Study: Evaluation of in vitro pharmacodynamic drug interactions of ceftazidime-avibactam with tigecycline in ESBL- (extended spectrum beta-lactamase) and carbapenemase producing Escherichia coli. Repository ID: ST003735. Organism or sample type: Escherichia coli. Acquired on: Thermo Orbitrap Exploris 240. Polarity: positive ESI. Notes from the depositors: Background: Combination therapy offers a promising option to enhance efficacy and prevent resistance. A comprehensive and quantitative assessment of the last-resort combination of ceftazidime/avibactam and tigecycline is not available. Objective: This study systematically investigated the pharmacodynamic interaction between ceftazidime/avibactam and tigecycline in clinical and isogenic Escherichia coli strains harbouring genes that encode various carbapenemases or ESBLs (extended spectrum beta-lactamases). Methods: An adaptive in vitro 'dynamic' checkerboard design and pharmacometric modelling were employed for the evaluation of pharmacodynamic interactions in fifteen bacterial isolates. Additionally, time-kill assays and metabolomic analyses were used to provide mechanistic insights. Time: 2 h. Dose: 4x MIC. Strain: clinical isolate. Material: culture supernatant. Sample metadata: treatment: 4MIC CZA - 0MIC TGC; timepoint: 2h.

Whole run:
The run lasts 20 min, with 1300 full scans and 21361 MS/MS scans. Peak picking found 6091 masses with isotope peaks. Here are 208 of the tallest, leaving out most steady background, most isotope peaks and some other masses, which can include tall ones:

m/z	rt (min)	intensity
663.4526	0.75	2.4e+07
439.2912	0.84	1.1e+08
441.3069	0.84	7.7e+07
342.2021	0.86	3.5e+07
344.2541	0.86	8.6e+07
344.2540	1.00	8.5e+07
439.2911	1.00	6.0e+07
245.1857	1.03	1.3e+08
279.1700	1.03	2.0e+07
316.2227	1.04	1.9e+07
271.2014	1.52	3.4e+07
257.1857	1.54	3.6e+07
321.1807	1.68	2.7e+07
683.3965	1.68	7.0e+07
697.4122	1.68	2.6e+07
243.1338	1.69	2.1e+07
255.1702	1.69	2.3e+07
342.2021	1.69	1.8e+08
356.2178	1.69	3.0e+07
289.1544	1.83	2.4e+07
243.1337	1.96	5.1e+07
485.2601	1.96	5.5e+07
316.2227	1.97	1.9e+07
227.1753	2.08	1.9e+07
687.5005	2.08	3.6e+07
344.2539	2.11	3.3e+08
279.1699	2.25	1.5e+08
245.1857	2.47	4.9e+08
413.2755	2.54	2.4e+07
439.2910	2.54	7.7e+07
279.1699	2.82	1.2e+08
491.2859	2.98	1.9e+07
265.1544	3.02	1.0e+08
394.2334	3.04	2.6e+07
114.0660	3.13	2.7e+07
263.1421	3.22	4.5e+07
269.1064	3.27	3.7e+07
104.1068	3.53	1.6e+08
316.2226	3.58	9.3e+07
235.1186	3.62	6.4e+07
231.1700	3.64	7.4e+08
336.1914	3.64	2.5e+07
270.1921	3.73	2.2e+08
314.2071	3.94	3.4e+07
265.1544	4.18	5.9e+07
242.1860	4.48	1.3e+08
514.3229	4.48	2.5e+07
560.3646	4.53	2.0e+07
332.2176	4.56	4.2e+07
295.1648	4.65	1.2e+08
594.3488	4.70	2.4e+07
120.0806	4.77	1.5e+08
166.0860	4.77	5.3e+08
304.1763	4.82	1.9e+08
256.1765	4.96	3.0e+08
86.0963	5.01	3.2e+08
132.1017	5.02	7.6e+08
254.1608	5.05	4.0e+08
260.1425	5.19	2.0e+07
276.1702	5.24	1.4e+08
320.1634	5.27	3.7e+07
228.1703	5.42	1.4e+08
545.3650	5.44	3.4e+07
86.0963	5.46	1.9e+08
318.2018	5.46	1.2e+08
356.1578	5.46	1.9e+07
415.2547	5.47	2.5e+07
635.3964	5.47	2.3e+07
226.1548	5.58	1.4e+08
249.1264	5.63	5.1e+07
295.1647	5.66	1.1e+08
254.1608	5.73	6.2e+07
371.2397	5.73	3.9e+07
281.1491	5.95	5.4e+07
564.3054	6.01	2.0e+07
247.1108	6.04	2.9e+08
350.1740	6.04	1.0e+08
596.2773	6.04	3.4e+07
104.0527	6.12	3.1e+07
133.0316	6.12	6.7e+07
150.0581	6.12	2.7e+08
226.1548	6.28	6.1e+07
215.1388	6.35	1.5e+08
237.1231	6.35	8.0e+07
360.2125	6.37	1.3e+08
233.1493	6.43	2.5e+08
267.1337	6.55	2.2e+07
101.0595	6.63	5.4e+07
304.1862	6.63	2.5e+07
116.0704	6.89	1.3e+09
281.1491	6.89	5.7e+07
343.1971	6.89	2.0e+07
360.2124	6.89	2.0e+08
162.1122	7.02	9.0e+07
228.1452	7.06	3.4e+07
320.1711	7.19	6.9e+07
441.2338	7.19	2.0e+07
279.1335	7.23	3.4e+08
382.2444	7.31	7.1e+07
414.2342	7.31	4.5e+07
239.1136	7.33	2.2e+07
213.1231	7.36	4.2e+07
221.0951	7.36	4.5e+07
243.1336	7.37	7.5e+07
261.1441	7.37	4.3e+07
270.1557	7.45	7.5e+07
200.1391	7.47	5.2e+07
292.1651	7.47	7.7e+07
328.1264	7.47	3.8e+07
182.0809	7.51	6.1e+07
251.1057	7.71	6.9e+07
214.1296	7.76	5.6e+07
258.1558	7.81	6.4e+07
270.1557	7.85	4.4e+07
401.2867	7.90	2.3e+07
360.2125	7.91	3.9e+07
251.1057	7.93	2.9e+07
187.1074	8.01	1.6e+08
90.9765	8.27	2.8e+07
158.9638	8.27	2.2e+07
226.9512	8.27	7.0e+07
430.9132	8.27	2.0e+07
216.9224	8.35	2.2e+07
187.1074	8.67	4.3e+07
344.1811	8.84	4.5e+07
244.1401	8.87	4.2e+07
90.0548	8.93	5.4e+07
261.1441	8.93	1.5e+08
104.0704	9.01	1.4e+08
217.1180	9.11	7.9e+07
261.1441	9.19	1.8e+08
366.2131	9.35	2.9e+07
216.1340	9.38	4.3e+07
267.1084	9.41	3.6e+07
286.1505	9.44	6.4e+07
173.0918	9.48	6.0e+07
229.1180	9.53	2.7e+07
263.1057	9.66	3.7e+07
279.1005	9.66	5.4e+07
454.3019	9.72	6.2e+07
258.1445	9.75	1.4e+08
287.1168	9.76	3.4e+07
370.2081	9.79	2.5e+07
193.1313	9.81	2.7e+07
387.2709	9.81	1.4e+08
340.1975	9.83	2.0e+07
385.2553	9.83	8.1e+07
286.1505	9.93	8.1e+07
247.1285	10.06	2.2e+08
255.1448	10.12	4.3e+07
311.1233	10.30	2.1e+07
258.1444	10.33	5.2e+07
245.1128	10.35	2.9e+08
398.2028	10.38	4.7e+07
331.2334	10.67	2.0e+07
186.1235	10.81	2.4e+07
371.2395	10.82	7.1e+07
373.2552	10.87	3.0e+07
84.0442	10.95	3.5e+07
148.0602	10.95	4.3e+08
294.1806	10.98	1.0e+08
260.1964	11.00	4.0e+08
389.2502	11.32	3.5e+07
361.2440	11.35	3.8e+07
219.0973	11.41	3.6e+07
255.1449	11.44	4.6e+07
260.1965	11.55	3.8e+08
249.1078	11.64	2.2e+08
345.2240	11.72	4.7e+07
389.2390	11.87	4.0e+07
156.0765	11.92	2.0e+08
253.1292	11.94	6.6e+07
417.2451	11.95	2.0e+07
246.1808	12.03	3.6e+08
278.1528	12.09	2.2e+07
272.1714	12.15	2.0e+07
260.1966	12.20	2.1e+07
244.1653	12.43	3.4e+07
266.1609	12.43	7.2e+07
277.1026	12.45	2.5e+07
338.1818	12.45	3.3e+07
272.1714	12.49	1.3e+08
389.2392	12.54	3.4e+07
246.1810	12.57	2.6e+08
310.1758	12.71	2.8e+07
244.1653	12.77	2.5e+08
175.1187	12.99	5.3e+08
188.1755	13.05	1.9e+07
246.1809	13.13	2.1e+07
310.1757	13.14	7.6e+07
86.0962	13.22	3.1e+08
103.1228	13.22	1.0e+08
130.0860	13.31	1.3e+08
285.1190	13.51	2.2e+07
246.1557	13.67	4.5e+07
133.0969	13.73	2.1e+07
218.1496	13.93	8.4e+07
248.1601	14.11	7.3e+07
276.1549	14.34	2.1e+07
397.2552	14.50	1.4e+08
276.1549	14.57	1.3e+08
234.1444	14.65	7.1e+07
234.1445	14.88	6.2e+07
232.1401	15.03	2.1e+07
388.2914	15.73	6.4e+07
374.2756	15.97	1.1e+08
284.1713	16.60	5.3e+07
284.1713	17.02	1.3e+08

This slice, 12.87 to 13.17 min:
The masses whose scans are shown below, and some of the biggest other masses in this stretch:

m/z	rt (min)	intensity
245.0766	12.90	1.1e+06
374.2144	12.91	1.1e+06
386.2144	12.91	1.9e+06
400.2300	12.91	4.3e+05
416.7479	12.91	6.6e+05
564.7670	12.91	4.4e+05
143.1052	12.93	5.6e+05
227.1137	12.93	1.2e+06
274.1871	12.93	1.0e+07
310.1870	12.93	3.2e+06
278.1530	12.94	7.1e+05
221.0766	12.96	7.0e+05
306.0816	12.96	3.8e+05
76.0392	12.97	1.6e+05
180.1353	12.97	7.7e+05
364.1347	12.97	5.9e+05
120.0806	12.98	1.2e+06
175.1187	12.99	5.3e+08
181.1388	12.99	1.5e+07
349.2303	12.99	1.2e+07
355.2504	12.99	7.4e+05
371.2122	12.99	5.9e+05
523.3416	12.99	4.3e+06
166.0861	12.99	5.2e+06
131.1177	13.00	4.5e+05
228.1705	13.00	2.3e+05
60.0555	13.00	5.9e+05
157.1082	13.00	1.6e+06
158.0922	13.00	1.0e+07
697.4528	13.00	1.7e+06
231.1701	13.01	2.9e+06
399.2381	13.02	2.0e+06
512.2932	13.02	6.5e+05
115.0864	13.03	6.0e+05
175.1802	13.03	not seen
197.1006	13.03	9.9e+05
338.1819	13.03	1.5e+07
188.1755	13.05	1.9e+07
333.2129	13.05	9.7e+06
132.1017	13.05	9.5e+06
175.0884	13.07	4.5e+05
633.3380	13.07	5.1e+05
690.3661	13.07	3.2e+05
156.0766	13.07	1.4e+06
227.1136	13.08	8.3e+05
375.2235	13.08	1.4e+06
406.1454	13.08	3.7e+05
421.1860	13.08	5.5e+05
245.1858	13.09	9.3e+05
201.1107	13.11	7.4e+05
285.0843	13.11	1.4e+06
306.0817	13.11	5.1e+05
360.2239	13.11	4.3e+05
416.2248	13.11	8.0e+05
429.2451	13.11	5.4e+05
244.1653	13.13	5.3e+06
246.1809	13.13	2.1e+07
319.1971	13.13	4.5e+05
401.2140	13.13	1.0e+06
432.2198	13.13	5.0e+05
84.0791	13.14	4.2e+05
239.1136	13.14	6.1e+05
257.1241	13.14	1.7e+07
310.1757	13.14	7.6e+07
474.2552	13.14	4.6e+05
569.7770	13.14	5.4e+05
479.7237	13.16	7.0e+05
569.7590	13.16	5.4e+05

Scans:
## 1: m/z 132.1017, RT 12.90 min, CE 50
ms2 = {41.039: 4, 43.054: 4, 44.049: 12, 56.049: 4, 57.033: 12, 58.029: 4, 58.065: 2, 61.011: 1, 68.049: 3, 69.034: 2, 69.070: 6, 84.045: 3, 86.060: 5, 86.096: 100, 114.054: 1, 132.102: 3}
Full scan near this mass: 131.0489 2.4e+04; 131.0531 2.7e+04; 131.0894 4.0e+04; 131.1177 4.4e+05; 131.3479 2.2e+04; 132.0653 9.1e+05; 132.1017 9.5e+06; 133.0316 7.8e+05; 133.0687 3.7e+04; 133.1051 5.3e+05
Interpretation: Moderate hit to Leucine, C(C(C)C)C(N)C(=O)O; C6H13NO2 as [M+H]+. The formula is firmer than the structure. Alternative with the same formula: Norleucine (CCCCC(N)C(=O)O). (Organic acids and derivatives / Carboxylic acids and derivatives).
Annotated peaks:
132.102 precursor
86.096 C5H12N+ loss of CH2O2
69.070 C5H9+ loss of CH5NO2
44.049 C2H6N+ loss of C4H8O2
43.054 C3H7+ loss of C3H7NO2
41.039 C3H5+ loss of C3H9NO2

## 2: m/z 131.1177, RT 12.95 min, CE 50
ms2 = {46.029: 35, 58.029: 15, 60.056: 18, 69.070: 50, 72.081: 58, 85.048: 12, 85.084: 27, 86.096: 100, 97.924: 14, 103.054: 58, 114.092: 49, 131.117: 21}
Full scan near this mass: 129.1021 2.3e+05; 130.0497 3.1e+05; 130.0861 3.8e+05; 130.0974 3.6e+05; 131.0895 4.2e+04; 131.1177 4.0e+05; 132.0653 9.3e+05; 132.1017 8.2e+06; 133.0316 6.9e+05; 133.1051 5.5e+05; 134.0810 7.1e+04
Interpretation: Likely formula C6H14N2O ([M+H]+, ion C6H15N2O+). Class: Carboxylic acids and derivatives.
Annotated peaks:
131.117 precursor
114.092 C6H12NO+ loss of NH3
86.096 C5H12N+ loss of CH3NO
72.081 C4H10N+ loss of C2H5NO
69.070 C5H9+ loss of CH6N2O
58.029 C2H4NO+ loss of C4H11N
46.029 CH4NO+ loss of C5H11N
Structure candidates for C6H14N2O [M+H]+, most likely first:
N-acetylputrescine, CC(=O)NCCCCN: 0.12
N-(5-aminopentyl)formamide, NCCCCCNC=O: 0.04
none of these: 0.84

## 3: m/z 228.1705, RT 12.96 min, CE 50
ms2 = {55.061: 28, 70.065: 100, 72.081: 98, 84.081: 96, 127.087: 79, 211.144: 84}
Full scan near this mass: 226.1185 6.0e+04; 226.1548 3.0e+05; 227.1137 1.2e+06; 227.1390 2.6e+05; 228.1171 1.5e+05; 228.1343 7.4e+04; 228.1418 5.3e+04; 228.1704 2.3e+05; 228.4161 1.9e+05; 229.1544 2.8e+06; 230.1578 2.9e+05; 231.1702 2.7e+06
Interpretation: Composition C11H22N3O2+; not identified further.
Annotated peaks:
211.144 C11H19N2O2+ loss of NH3
127.087 C6H11N2O+
84.081 C5H10N+
72.081 C4H10N+
70.065 C4H8N+
Structure candidates for C11H21N3O2 [M+H]+, most likely first:
CC(C)CC1NC(=O)C(CCCN)NC1=O (in silico): 0.07
3-(4-aminobutyl)-6-propan-2-ylpiperazine-2,5-dione, CC(C)C1NC(=O)C(CCCCN)NC1=O (in silico): 0.04
none of these: 0.89

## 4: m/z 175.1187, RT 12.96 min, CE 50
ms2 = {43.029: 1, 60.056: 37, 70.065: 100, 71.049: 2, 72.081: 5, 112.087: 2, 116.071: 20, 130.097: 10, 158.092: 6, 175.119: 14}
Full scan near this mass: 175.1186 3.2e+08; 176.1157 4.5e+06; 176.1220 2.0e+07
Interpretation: Arginine, C6H14N4O2, [M+H]+, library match (level 2). SMILES N=C(N)NCCCC(N)C(=O)O. Belongs to Organic acids and derivatives / Carboxylic acids and derivatives.
Annotated peaks:
175.119 precursor
158.092 C6H12N3O2+ loss of NH3
130.097 C5H12N3O+ loss of CH3NO
116.071 C5H10NO2+ (*CCCC(N)C(=O)O)
112.087 C5H10N3+ loss of CH5NO2
72.081 C4H10N+
71.049 C4H7O+
70.065 C4H8N+

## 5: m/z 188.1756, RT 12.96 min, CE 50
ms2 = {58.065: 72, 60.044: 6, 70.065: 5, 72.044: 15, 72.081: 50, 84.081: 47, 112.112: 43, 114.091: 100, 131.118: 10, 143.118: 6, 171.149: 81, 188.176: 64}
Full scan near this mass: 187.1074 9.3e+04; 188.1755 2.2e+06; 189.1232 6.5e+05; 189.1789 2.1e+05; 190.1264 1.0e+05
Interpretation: N8-Acetylspermidine, C9H21N3O, [M+H]+, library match (level 2). SMILES CC(O)=NCCCCNCCCN. (Organic acids and derivatives > Carboximidic acids and derivatives).
Annotated peaks:
188.176 precursor
171.149 C9H19N2O+ loss of NH3
143.118 C7H15N2O+ loss of C2H7N
131.118 C6H15N2O+ (*NCCCCN=C(C)O)
114.091 C6H12NO+ (*CCCCN=C(C)O)
112.112 C7H14N+ loss of C2H8N2O
84.081 C5H10N+
72.081 C4H10N+
72.044 C3H6NO+
70.065 C4H8N+
60.044 C2H6NO+
58.065 C3H8N+

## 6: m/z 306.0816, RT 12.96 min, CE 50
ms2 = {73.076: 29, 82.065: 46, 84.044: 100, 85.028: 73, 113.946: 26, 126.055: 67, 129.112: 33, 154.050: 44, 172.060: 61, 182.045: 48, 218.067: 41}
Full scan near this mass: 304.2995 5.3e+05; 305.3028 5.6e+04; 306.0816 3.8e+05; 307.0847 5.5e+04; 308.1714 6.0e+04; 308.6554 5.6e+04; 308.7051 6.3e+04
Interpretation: Likely formula C11H15NO9 ([M+H]+, ion C11H16NO9+).
Annotated peaks:
182.045 C8H8NO4+
172.060 C7H10NO4+
154.050 C7H8NO3+
126.055 C6H8NO2+
85.028 C4H5O2+
84.044 C4H6NO+
82.065 C5H8N+

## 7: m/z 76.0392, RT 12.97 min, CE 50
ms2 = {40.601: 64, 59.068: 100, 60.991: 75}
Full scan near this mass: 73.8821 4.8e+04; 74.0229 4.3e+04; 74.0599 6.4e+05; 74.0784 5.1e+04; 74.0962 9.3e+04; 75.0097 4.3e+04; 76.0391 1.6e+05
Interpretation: Best ion formula, uncertain: C2H6NO2+. This scan alone may not settle the call. Some main peaks are unassigned, so the spectrum may be mixed.

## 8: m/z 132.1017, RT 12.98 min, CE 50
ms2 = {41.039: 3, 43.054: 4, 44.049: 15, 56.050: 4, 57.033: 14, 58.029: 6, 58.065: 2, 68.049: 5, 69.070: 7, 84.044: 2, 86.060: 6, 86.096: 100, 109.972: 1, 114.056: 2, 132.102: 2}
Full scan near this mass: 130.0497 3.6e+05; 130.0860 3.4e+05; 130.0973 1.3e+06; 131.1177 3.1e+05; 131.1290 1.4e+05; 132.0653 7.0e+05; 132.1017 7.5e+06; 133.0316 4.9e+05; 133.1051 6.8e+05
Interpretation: C6H13NO2, [M+H]+: Leucine or an isomer (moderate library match). CC(C)CC(N)C(=O)O The isomer Norleucine (CCCCC(N)C(=O)O) fits about as well. (Organic acids and derivatives > Carboxylic acids and derivatives).
Annotated peaks:
132.102 precursor
86.096 C5H12N+ loss of CH2O2
69.070 C5H9+ loss of CH5NO2
44.049 C2H6N+ loss of C4H8O2
43.054 C3H7+ loss of C3H7NO2
41.039 C3H5+ loss of C3H9NO2

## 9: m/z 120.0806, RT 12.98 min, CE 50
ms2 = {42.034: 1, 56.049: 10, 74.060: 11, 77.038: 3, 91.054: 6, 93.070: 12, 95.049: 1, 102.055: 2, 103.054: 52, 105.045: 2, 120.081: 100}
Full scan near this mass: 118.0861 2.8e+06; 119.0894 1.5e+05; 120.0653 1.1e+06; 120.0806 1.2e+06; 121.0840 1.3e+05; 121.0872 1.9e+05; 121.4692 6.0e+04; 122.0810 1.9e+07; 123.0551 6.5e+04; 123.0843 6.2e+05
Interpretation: Composition C8H10N+; not identified further. Possibly formed in the source.
Annotated peaks:
120.081 precursor
103.054 C8H7+ loss of NH3
93.070 C7H9+ loss of HCN
91.054 C7H7+ loss of CH3N
77.038 C6H5+ loss of C2H5N
56.049 C3H6N+ loss of C5H4

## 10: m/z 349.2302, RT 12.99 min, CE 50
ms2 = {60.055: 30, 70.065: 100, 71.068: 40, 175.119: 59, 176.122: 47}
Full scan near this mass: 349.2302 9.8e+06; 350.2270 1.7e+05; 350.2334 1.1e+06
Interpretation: Elutes with scan 4, and together they fit one molecule, C6H14N4O2, as [M+H]+ there and [2M+H]+ here. The ion is then C12H29N8O4+.
Annotated peaks:
175.119 C6H15N4O2+
70.065 C4H8N+

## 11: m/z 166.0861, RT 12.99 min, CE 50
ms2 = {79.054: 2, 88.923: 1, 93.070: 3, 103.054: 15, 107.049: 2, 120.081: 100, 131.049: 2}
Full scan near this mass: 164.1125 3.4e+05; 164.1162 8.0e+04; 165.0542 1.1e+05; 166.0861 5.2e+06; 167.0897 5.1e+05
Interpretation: Level 2: Phenylalanine | C9H11NO2 | [M+H]+ | NC(Cc1ccccc1)C(=O)O. Class: Carboxylic acids and derivatives.
Annotated peaks:
131.049 C9H7O+ loss of H2O + NH3
120.081 C8H10N+ loss of CH2O2
107.049 C7H7O+ loss of C2H5NO
103.054 C8H7+ loss of CH5NO2
93.070 C7H9+ loss of C2H3NO2
79.054 C6H7+ loss of C3H5NO2

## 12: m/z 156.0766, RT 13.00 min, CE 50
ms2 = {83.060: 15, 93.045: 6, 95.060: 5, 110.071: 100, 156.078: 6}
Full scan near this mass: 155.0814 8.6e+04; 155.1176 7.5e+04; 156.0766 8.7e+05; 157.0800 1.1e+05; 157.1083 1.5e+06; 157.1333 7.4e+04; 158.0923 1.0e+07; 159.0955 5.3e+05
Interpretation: Composition C6H10N3O2+; not identified further. Class: Carboxylic acids and derivatives. Possibly formed in the source.
Annotated peaks:
156.078 precursor
110.071 C5H8N3+ loss of CH2O2
95.060 C5H7N2+ loss of CH3NO2
93.045 C5H5N2+ loss of CH5NO2
83.060 C4H7N2+ loss of C2H3NO2

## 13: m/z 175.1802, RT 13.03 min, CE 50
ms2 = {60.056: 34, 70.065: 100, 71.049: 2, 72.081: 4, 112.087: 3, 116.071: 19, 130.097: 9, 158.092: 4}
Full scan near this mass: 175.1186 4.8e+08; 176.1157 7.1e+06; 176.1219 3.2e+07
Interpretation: No confident formula. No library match.

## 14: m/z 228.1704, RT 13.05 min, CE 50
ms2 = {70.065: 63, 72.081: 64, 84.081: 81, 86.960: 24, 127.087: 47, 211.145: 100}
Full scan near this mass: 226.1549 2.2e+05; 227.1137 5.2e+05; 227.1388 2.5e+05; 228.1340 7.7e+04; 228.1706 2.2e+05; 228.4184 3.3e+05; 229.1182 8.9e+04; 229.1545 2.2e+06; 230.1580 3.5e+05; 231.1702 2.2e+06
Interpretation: Composition C11H22N3O2+; not identified further. The spectrum may be mixed.
Annotated peaks:
127.087 C6H11N2O+
84.081 C5H10N+
72.081 C4H10N+
70.065 C4H8N+

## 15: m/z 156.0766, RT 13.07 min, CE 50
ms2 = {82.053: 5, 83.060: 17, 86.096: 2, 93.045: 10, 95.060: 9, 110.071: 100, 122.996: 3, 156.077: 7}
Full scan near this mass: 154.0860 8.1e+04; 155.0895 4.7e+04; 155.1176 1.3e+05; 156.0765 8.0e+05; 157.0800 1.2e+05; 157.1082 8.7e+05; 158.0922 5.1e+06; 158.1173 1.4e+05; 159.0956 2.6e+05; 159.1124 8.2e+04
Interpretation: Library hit: histidine; C6H9N3O2; [M+H]+; NC(Cc1cnc[nH]1)C(=O)O. (Organic acids and derivatives > Carboxylic acids and derivatives).
Annotated peaks:
156.077 precursor
110.071 C5H8N3+ histidine immonium
95.060 C5H7N2+ loss of CH3NO2
93.045 C5H5N2+ loss of CH5NO2
83.060 C4H7N2+ (*Cc1cnc[nH]1)

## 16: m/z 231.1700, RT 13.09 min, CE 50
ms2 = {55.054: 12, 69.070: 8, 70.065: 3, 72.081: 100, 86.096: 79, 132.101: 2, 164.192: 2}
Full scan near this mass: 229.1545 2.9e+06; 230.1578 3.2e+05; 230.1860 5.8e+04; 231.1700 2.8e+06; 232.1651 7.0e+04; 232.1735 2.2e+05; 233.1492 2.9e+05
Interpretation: [M+H]+ of ValylIsoleucine (C11H22N2O3); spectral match. CCC(C)C(NC(=O)C(N)C(C)C)C(=O)O Stereochemistry is not determined. Belongs to Organic acids and derivatives > Carboxylic acids and derivatives.
Annotated peaks:
132.101 C6H14NO2+ loss of C5H9NO
86.096 C5H12N+
72.081 C4H10N+
70.065 C4H8N+
55.054 C4H7+

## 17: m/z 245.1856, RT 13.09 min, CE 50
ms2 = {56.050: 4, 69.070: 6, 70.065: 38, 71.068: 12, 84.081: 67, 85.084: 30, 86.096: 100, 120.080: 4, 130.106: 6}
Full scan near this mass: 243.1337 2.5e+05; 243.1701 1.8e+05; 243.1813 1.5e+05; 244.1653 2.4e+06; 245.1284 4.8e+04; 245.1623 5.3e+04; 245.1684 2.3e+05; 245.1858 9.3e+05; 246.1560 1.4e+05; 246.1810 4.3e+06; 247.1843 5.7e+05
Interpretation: Likely formula C12H24N2O3 ([M+H]+, ion C12H25N2O3+). Class: Carboxylic acids and derivatives.
Annotated peaks:
120.080 C8H10N+
86.096 C5H12N+
84.081 C5H10N+
70.065 C4H8N+
69.070 C5H9+

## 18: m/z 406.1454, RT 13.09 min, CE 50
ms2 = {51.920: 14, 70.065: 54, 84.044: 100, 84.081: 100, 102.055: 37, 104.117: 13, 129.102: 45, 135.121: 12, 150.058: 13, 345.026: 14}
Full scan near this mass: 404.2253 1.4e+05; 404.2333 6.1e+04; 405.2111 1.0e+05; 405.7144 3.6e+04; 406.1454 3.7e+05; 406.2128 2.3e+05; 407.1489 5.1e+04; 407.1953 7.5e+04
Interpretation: Likely formula C15H23N3O10 ([M+H]+, ion C15H24N3O10+).
Annotated peaks:
129.102 C6H13N2O+
104.117 C4H14N3+
102.055 C4H8NO2+
84.081 C5H10N+
84.044 C4H6NO+
70.065 C4H8N+
Structure candidates for C15H23N3O10 [M+H]+, most likely first:
H-Glu-Glu-Glu-OH, NC(CCC(=O)O)C(=O)NC(CCC(=O)O)C(=O)NC(CCC(=O)O)C(=O)O: 0.43
none of these: 0.57

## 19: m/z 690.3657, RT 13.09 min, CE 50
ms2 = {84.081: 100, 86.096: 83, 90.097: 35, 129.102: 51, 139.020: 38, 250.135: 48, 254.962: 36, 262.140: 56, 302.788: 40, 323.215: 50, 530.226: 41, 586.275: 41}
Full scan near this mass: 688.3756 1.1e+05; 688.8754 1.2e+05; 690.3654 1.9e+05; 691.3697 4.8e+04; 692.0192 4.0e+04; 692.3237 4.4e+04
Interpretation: Likely formula C29H51N7O12 ([M+H]+, ion C29H52N7O12+). This scan alone may not settle the call.
Annotated peaks:
586.275 C28H38N6O8+•
250.135 C18H18O+•
129.102 C6H13N2O+
86.096 C5H12N+
84.081 C5H10N+

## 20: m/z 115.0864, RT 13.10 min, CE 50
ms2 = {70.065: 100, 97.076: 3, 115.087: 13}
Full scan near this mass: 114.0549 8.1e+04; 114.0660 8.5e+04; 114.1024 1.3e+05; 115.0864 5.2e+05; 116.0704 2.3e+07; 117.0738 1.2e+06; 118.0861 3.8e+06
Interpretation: Composition C5H11N2O+; not identified further. Class: Carboxylic acids and derivatives. Possibly formed in the source.
Annotated peaks:
115.087 precursor
70.065 C4H8N+ loss of CH3NO

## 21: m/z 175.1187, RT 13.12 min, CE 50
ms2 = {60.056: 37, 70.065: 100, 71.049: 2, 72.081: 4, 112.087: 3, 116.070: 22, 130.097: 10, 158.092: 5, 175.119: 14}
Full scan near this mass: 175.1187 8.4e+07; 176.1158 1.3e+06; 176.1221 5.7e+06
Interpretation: Putatively Arginine (C6H14N4O2, [M+H]+): C(N)(CCCNC(=N)N)C(=O)O. Compound class: Organic acids and derivatives > Carboxylic acids and derivatives.
Annotated peaks:
175.119 precursor
158.092 C6H12N3O2+ loss of NH3
130.097 C5H12N3O+ loss of CH3NO
116.070 C5H10NO2+ (*CCCC(N)C(=O)O)
112.087 C5H10N3+ loss of CH5NO2
72.081 C4H10N+
71.049 C4H7O+
70.065 C4H8N+

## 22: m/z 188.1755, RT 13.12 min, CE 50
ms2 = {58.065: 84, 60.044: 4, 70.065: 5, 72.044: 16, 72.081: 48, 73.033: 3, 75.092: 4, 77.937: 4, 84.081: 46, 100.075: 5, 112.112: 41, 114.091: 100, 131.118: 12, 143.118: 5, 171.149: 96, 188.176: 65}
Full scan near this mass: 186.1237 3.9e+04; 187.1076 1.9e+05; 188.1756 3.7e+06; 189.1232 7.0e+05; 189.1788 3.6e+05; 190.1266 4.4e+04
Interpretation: [M+H]+ of N8-Acetylspermidine (C9H21N3O); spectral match. CC(O)=NCCCCNCCCN. Class: Organic acids and derivatives > Carboximidic acids and derivatives.
Annotated peaks:
188.176 precursor
171.149 C9H19N2O+ loss of NH3
143.118 C7H15N2O+ loss of C2H7N
131.118 C6H15N2O+ (*NCCCCN=C(C)O)
114.091 C6H12NO+ (*CCCCN=C(C)O)
112.112 C7H14N+ loss of C2H8N2O
100.075 C5H10NO+ (*CCCN=C(C)O)
84.081 C5H10N+
75.092 C3H11N2+
72.081 C4H10N+
72.044 C3H6NO+
70.065 C4H8N+
60.044 C2H6NO+
58.065 C3H8N+

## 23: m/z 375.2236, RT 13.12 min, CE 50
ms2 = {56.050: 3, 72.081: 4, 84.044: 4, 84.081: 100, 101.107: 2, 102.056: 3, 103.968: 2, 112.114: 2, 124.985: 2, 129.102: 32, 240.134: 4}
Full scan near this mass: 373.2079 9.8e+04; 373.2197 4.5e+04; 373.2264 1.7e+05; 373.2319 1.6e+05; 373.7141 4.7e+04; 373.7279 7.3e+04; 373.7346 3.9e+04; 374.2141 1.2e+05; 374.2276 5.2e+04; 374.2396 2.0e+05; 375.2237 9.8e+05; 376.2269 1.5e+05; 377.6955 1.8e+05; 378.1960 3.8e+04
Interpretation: Likely formula C16H30N4O6 ([M+H]+, ion C16H31N4O6+).
Annotated peaks:
129.102 C6H13N2O+
84.081 C5H10N+
84.044 C4H6NO+
72.081 C4H10N+
Structure candidates for C16H30N4O6 [M+H]+, most likely first:
Lys-Glu-Val, CC(C)C(NC(=O)C(CCC(=O)O)NC(=O)C(N)CCCCN)C(=O)O: 0.49
Glu-Lys-Val, CC(C)C(NC(=O)C(CCCCN)NC(=O)C(N)CCC(=O)O)C(=O)O: 0.04
none of these: 0.47

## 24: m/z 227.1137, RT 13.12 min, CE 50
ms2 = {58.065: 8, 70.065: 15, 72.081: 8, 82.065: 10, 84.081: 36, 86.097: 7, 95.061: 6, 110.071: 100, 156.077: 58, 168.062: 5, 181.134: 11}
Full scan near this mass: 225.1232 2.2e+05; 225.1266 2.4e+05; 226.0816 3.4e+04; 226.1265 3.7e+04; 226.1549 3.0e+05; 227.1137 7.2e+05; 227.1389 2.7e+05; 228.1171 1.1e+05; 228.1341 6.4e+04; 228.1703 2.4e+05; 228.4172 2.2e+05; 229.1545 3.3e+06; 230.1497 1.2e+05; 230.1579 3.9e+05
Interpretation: Likely formula C9H14N4O3 ([M+H]+, ion C9H15N4O3+). Class: Carboxylic acids and derivatives.
Annotated peaks:
156.077 C6H10N3O2+ loss of C3H5NO
110.071 C5H8N3+
95.061 C5H7N2+
86.097 C5H12N+
84.081 C5H10N+
82.065 C5H8N+
72.081 C4H10N+
70.065 C4H8N+
58.065 C3H8N+
Structure candidates for C9H14N4O3 [M+H]+, most likely first:
Alanylhistidine, CC(N)C(=O)NC(Cc1cnc[nH]1)C(=O)O: 0.45
Carnosine, NCCC(=O)NC(Cc1cnc[nH]1)C(=O)O: 0.04
none of these: 0.51

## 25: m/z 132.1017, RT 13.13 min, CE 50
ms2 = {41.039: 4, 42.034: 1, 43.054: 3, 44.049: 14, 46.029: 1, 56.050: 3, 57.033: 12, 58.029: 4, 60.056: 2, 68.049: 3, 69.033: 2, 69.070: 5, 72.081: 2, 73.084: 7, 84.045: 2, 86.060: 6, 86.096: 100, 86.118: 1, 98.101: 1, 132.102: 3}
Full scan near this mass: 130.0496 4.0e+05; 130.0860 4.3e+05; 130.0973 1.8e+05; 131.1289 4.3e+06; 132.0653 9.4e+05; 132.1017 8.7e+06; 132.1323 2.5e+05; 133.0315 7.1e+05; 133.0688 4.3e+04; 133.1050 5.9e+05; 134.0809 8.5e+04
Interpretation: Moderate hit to Leucine, CC(C)CC(N)C(=O)O; C6H13NO2 as [M+H]+. The formula is firmer than the structure. Ambiguous: Norleucine (CCCCC(N)C(=O)O) fits too. Compound class: Organic acids and derivatives / Carboxylic acids and derivatives.
Annotated peaks:
132.102 precursor
86.096 C5H12N+ loss of CH2O2
69.070 C5H9+ loss of CH5NO2
44.049 C2H6N+ loss of C4H8O2
43.054 C3H7+ loss of C3H7NO2
41.039 C3H5+ loss of C3H9NO2

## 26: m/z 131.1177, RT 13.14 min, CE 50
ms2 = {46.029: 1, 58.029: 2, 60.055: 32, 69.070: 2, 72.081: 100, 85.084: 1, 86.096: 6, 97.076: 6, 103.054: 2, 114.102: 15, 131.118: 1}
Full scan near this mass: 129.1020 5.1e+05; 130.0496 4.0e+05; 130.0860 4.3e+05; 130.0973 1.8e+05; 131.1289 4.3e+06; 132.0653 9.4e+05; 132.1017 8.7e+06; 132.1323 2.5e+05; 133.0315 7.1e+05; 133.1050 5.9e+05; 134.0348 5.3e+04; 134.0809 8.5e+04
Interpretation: Likely formula C6H14N2O ([M+H]+, ion C6H15N2O+).
Annotated peaks:
131.118 precursor
97.076 C5H9N2+
86.096 C5H12N+ loss of CH3NO
72.081 C4H10N+ loss of C2H5NO

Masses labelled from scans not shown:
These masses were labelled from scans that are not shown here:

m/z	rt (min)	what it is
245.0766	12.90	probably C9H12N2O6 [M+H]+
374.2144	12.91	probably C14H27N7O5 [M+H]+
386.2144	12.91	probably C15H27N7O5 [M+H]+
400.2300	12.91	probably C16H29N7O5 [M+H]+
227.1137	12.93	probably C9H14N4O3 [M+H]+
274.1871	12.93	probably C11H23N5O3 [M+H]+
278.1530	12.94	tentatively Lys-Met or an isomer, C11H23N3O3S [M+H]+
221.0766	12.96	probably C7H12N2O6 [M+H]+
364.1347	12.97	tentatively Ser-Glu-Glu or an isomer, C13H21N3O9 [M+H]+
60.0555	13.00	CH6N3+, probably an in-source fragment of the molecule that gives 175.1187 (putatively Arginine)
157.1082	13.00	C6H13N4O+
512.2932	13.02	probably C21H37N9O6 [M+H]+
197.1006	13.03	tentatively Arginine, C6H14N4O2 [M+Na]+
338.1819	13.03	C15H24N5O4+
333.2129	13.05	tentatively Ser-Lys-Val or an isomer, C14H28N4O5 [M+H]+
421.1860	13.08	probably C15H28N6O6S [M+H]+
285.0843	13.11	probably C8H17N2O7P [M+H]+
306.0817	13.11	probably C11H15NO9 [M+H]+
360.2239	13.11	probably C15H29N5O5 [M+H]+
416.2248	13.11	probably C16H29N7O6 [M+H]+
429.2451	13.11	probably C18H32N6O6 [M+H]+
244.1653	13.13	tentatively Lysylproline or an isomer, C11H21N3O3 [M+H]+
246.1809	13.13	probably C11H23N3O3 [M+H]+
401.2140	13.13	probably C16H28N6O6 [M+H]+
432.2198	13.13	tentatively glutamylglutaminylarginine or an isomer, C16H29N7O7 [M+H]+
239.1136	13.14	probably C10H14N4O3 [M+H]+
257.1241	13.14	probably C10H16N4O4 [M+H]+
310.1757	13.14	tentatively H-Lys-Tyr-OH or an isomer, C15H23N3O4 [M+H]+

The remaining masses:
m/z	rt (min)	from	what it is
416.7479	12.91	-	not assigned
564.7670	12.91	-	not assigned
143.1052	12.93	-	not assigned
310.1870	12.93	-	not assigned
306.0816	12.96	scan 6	probably C11H15NO9 [M+H]+
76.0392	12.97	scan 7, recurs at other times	tentatively C2H6NO2+ (the spectrum may be mixed) (perhaps background, or a peak's tail)
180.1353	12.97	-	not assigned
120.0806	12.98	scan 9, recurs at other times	C8H10N+ (perhaps background, or a peak's tail)
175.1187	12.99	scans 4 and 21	putatively Arginine, C6H14N4O2 [M+H]+
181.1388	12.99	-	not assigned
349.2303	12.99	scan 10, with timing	probably [2M+H]+ of the molecule that gives 175.1187 (putatively Arginine)
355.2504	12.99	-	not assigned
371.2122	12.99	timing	probably [2M+Na]+ of the molecule that gives 175.1187 (putatively Arginine)
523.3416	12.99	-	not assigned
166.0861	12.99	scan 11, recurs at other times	putatively Phenylalanine, C9H11NO2 [M+H]+ (perhaps background, or a peak's tail)
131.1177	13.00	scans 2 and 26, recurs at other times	probably C6H14N2O [M+H]+ (perhaps background, or a peak's tail)
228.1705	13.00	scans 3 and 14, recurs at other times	C11H22N3O2+ (perhaps background, or a peak's tail)
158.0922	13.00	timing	probably [M+H-NH3]+ of the molecule that gives 175.1187 (putatively Arginine)
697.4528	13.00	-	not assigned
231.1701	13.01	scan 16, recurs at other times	putatively ValylIsoleucine or an isomer, C11H22N2O3 [M+H]+ (perhaps background, or a peak's tail)
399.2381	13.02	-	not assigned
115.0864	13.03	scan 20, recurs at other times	C5H11N2O+ (perhaps background, or a peak's tail)
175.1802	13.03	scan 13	not assigned
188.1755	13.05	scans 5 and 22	putatively N8-Acetylspermidine, C9H21N3O [M+H]+
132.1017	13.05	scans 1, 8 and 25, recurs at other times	tentatively Leucine or an isomer, C6H13NO2 [M+H]+ (perhaps background, or a peak's tail)
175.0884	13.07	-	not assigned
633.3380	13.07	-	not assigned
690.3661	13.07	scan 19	probably C29H51N7O12 [M+H]+
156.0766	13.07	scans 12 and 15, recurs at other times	putatively histidine, C6H9N3O2 [M+H]+ (perhaps background, or a peak's tail)
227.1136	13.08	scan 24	probably C9H14N4O3 [M+H]+
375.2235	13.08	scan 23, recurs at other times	probably C16H30N4O6 [M+H]+ (perhaps background, or a peak's tail)
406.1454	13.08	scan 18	probably C15H23N3O10 [M+H]+
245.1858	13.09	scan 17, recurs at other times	probably C12H24N2O3 [M+H]+ (perhaps background, or a peak's tail)
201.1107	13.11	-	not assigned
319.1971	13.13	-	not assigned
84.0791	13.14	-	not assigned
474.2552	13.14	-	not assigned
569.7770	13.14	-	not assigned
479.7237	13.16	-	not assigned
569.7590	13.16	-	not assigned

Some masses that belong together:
- At 12.99 min, 5 masses probably come from one molecule, putatively Arginine (C6H14N4O2): 175.1187 [M+H]+, 349.2303 [2M+H]+, 371.2122 [2M+Na]+, 158.0922 [M+H-NH3]+ and 60.0555 fragment.